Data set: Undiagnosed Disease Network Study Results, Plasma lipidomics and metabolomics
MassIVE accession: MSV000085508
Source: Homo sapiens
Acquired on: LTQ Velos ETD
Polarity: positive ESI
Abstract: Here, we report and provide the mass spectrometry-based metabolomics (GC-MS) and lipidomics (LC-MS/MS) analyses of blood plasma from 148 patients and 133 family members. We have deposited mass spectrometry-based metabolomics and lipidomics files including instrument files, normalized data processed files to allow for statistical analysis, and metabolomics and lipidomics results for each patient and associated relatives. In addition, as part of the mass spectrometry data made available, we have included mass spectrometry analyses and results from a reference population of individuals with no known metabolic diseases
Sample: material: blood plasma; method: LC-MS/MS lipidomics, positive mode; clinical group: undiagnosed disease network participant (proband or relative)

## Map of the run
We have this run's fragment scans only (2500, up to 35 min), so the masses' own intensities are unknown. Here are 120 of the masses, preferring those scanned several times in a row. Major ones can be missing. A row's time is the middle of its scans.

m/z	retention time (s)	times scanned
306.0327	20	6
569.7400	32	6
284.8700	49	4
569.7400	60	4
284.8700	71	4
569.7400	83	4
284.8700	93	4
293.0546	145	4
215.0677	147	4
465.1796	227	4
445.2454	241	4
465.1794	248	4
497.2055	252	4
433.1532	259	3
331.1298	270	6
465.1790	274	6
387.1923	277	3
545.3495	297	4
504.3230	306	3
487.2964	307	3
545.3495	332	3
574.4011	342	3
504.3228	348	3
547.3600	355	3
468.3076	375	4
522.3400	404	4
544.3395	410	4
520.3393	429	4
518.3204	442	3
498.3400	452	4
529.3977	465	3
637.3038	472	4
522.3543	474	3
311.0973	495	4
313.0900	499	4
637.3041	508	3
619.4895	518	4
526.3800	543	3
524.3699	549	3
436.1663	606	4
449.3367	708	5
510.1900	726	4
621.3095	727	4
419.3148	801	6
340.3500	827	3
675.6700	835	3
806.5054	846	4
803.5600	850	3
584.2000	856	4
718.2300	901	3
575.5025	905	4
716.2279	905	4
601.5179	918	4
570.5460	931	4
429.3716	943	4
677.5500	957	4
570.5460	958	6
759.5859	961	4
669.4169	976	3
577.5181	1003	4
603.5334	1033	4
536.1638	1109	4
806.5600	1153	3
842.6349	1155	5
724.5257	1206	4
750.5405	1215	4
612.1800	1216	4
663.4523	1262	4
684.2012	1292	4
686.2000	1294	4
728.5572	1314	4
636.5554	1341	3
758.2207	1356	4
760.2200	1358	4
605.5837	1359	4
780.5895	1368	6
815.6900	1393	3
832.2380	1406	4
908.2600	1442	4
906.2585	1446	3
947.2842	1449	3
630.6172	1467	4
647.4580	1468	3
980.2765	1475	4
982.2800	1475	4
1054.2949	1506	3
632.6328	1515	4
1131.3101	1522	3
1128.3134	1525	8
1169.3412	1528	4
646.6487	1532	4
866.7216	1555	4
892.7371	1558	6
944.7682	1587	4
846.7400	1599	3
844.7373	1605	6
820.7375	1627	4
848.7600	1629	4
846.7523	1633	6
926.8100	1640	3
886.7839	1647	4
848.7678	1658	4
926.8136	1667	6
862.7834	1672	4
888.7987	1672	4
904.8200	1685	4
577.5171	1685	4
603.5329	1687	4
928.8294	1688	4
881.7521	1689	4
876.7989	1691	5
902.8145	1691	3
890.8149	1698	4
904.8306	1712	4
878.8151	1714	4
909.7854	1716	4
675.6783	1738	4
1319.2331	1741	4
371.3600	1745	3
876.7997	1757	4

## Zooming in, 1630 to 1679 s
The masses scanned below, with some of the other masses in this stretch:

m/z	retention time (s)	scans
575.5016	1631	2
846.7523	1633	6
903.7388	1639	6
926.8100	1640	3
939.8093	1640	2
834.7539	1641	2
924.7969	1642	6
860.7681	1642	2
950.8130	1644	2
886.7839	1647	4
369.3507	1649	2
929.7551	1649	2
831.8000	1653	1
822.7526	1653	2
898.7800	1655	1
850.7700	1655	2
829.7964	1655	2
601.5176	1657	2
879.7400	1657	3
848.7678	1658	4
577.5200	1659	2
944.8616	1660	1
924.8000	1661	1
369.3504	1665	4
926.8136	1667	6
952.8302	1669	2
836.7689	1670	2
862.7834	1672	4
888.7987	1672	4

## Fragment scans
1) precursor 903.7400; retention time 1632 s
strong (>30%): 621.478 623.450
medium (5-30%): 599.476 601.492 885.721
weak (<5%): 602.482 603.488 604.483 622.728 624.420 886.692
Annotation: Composition C57H100NaO6+; not identified further. This scan alone may not settle the call. Some main peaks are unassigned, so the spectrum may be mixed.

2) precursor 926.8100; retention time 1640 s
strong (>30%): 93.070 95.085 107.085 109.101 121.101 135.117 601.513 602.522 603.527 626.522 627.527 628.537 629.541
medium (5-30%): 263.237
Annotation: Composition C59H108NO6+; not identified further.

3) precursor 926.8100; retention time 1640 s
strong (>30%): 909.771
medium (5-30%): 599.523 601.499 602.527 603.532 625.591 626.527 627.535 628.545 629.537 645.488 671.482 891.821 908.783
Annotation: Ion formula probably C59H106NO6+. What was isolated is the M+2 isotope of that ion.

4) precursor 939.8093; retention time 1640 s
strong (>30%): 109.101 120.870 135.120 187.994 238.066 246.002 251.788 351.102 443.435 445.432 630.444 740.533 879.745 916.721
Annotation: Ion formula probably C59H107N2O6+. Another ion of the same compound would help confirm this.

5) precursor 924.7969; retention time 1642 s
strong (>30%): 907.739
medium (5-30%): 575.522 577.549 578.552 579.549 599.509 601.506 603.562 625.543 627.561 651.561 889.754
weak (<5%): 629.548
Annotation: Ion formula probably C59H106NO6+.

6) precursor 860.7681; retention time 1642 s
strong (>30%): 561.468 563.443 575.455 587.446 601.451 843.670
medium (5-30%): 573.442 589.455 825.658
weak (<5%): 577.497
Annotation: Ion formula probably C54H102NO6+. This scan alone may not settle the call. Some main peaks are unassigned, so the spectrum may be mixed.

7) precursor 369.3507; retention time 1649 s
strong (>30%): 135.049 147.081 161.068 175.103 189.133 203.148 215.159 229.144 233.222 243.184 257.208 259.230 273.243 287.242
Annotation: Ion formula probably C27H45+. This scan alone may not settle the call. Some main peaks are unassigned, so the spectrum may be mixed.

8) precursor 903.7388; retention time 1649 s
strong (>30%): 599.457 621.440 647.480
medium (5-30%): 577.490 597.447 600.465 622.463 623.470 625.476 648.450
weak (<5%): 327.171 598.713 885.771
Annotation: Ion formula probably C57H100NaO6+. This scan alone may not settle the call. Some main peaks are unassigned, so the spectrum may be mixed.

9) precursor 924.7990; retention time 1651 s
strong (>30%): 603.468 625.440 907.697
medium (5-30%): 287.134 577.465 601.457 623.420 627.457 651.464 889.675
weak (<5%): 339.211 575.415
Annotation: Composition C59H106NO6+; not identified further. This scan alone may not settle the call. Some main peaks are unassigned, so the spectrum may be mixed.

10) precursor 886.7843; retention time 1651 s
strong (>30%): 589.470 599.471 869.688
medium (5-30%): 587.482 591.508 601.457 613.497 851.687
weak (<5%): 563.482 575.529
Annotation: Ion formula probably C56H104NO6+. Some main peaks are unassigned, so the spectrum may be mixed.

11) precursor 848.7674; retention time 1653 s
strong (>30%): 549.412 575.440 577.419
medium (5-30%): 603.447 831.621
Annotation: Composition C53H102NO6+; not identified further. This scan alone may not settle the call. Some main peaks are unassigned, so the spectrum may be mixed.

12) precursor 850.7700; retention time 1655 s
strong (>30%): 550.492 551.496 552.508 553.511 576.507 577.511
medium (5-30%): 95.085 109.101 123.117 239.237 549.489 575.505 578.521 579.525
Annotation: Small ions: 123.117 C9H15+, 109.101 C8H13+, 95.085 C7H11+.

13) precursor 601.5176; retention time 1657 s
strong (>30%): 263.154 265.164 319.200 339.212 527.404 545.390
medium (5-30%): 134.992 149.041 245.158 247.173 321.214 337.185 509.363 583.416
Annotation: Ion formula probably C39H69O4+. This scan alone may not settle the call. Some main peaks are unassigned, so the spectrum may be mixed.

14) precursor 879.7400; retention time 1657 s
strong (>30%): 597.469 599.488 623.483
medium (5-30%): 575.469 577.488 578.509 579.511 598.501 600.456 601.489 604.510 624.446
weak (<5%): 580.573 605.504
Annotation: Composition C55H100NaO6+; not identified further. This scan alone may not settle the call. Some main peaks are unassigned, so the spectrum may be mixed.

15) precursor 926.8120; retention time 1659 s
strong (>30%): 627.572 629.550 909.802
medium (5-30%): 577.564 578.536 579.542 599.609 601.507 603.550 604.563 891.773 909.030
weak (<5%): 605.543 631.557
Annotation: Composition C59H108NO6+; not identified further. This scan alone may not settle the call.

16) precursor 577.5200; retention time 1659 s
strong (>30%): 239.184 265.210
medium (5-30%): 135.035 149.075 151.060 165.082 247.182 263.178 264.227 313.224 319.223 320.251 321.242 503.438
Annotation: Composition C37H69O4+; not identified further. This scan alone may not settle the call. Some main peaks are unassigned, so the spectrum may be mixed.

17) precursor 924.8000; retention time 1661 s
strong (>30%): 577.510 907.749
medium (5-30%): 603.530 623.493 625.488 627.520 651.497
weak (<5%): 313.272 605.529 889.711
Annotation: Composition C59H106NO6+; not identified further. This scan alone may not settle the call.

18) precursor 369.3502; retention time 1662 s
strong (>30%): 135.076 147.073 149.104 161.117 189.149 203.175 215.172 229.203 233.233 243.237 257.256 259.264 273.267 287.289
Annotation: Ion formula probably C27H45+. This scan alone may not settle the call. Some main peaks are unassigned, so the spectrum may be mixed.

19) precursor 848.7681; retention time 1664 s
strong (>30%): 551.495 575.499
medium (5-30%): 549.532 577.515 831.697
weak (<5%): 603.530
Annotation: Composition C53H102NO6+; not identified further. This scan alone may not settle the call.

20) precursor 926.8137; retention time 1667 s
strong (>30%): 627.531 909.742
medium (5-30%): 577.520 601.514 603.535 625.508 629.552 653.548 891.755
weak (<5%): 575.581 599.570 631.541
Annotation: triacylglycerol; TG 56:5; C59H104O6; [M+NH4]+.
Assigned peaks:
- 653.548: C43H73O4+
- 629.552: C41H73O4+
- 603.535: C39H71O4+
- 577.520: C37H69O4+

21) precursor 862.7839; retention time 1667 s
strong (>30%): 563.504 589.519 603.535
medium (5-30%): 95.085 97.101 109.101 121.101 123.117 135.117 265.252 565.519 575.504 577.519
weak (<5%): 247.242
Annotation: [M+NH4]+ of TG 51:2, C54H100O6 (rule-based lipid annotation).
Assigned peaks:
- 603.535: C39H71O4+
- 589.519: C38H69O4+
- 577.519: C37H69O4+
- 575.504: C37H67O4+
- 565.519: C36H69O4+
- 563.504: C36H67O4+
- 265.252: C18H33O+
- 247.242: C18H31+
- 135.117: C10H15+
- 123.117: C9H15+
- 121.101: C9H13+
- 109.101: C8H13+
- 97.101: C7H13+
- 95.085: C7H11+

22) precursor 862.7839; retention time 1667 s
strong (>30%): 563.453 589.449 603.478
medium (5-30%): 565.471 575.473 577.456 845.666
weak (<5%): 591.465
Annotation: Composition C54H104NO6+; not identified further. This scan alone may not settle the call. Some main peaks are unassigned, so the spectrum may be mixed.

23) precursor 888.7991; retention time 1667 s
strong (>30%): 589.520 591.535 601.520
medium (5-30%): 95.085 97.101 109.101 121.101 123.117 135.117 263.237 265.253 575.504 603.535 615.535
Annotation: triacylglycerol; TG 53:3; C56H102O6; [M+NH4]+.
Assigned peaks:
- 615.535: C40H71O4+
- 603.535: C39H71O4+
- 601.520: C39H69O4+
- 591.535: C38H71O4+
- 589.520: C38H69O4+
- 575.504: C37H67O4+
- 265.253: C18H33O+
- 263.237: C18H31O+
- 135.117: C10H15+
- 123.117: C9H15+
- 121.101: C9H13+
- 109.101: C8H13+
- 97.101: C7H13+
- 95.085: C7H11+

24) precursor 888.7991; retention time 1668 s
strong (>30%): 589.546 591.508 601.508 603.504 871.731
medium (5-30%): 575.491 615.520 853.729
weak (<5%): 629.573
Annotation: Ion formula probably C56H106NO6+.

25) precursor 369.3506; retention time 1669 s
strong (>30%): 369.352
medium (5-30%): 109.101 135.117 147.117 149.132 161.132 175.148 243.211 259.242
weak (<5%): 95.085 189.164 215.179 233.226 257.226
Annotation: Composition C27H45+; not identified further.
Assigned peaks:
- 369.352: precursor
- 259.242: C19H31+
- 257.226: C19H29+
- 243.211: C18H27+
- 233.226: C17H29+
- 215.179: C16H23+
- 189.164: C14H21+
- 175.148: C13H19+
- 161.132: C12H17+
- 149.132: C11H17+
- 147.117: C11H15+
- 135.117: C10H15+
- 109.101: C8H13+
- 95.085: C7H11+

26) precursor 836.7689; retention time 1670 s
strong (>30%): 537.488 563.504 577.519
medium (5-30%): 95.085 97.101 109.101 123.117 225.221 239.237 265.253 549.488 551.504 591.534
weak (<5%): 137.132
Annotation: triacylglycerol; TG 49:1; C52H98O6; [M+NH4]+.
Assigned peaks:
- 591.534: C38H71O4+
- 577.519: C37H69O4+
- 563.504: C36H67O4+
- 551.504: C35H67O4+
- 549.488: C35H65O4+
- 537.488: C34H65O4+
- 265.253: C18H33O+
- 239.237: C16H31O+
- 225.221: C15H29O+
- 137.132: C10H17+
- 123.117: C9H15+
- 109.101: C8H13+
- 97.101: C7H13+
- 95.085: C7H11+

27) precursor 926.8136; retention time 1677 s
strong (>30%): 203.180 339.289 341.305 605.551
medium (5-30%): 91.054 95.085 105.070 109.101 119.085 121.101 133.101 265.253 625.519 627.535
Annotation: [M+NH4]+ of TG 56:5, C59H104O6 (rule-based lipid annotation).
Assigned peaks:
- 627.535: C41H71O4+
- 625.519: C41H69O4+
- 605.551: C39H73O4+
- 341.305: C21H41O3+
- 339.289: C21H39O3+
- 265.253: C18H33O+
- 203.180: C15H23+
- 133.101: C10H13+
- 121.101: C9H13+
- 119.085: C9H11+
- 109.101: C8H13+
- 105.070: C8H9+
- 95.085: C7H11+
- 91.054: C7H7+

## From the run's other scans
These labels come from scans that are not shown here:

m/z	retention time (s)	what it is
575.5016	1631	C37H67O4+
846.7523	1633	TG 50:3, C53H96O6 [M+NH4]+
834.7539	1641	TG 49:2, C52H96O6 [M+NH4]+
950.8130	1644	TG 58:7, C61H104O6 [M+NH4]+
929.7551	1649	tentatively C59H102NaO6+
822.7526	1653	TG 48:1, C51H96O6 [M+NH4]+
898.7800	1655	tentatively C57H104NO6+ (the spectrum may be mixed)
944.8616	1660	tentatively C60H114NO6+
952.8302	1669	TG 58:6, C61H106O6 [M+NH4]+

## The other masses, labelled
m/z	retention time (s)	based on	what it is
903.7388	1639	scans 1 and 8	probably C57H100NaO6+ (the spectrum may be mixed)
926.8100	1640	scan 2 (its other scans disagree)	probably C59H108NO6+
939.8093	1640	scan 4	tentatively C59H107N2O6+
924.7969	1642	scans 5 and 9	tentatively C59H106NO6+
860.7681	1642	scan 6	tentatively C54H102NO6+ (the spectrum may be mixed)
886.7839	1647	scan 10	tentatively C56H104NO6+ (the spectrum may be mixed)
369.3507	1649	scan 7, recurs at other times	tentatively C27H45+ (the spectrum may be mixed) (perhaps background, or a peak's tail)
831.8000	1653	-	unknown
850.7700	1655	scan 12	unknown
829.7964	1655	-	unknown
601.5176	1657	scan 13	tentatively C39H69O4+ (the spectrum may be mixed)
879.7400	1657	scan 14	probably C55H100NaO6+ (the spectrum may be mixed)
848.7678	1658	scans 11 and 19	probably C53H102NO6+ (the spectrum may be mixed)
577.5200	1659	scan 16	probably C37H69O4+ (the spectrum may be mixed)
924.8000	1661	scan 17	probably C59H106NO6+
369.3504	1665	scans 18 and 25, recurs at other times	tentatively C27H45+ (the spectrum may be mixed) (perhaps background, or a peak's tail)
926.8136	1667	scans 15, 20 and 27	TG 56:5, C59H104O6 [M+NH4]+
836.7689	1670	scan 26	TG 49:1, C52H98O6 [M+NH4]+
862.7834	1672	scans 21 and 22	TG 51:2, C54H100O6 [M+NH4]+
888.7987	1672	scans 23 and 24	TG 53:3, C56H102O6 [M+NH4]+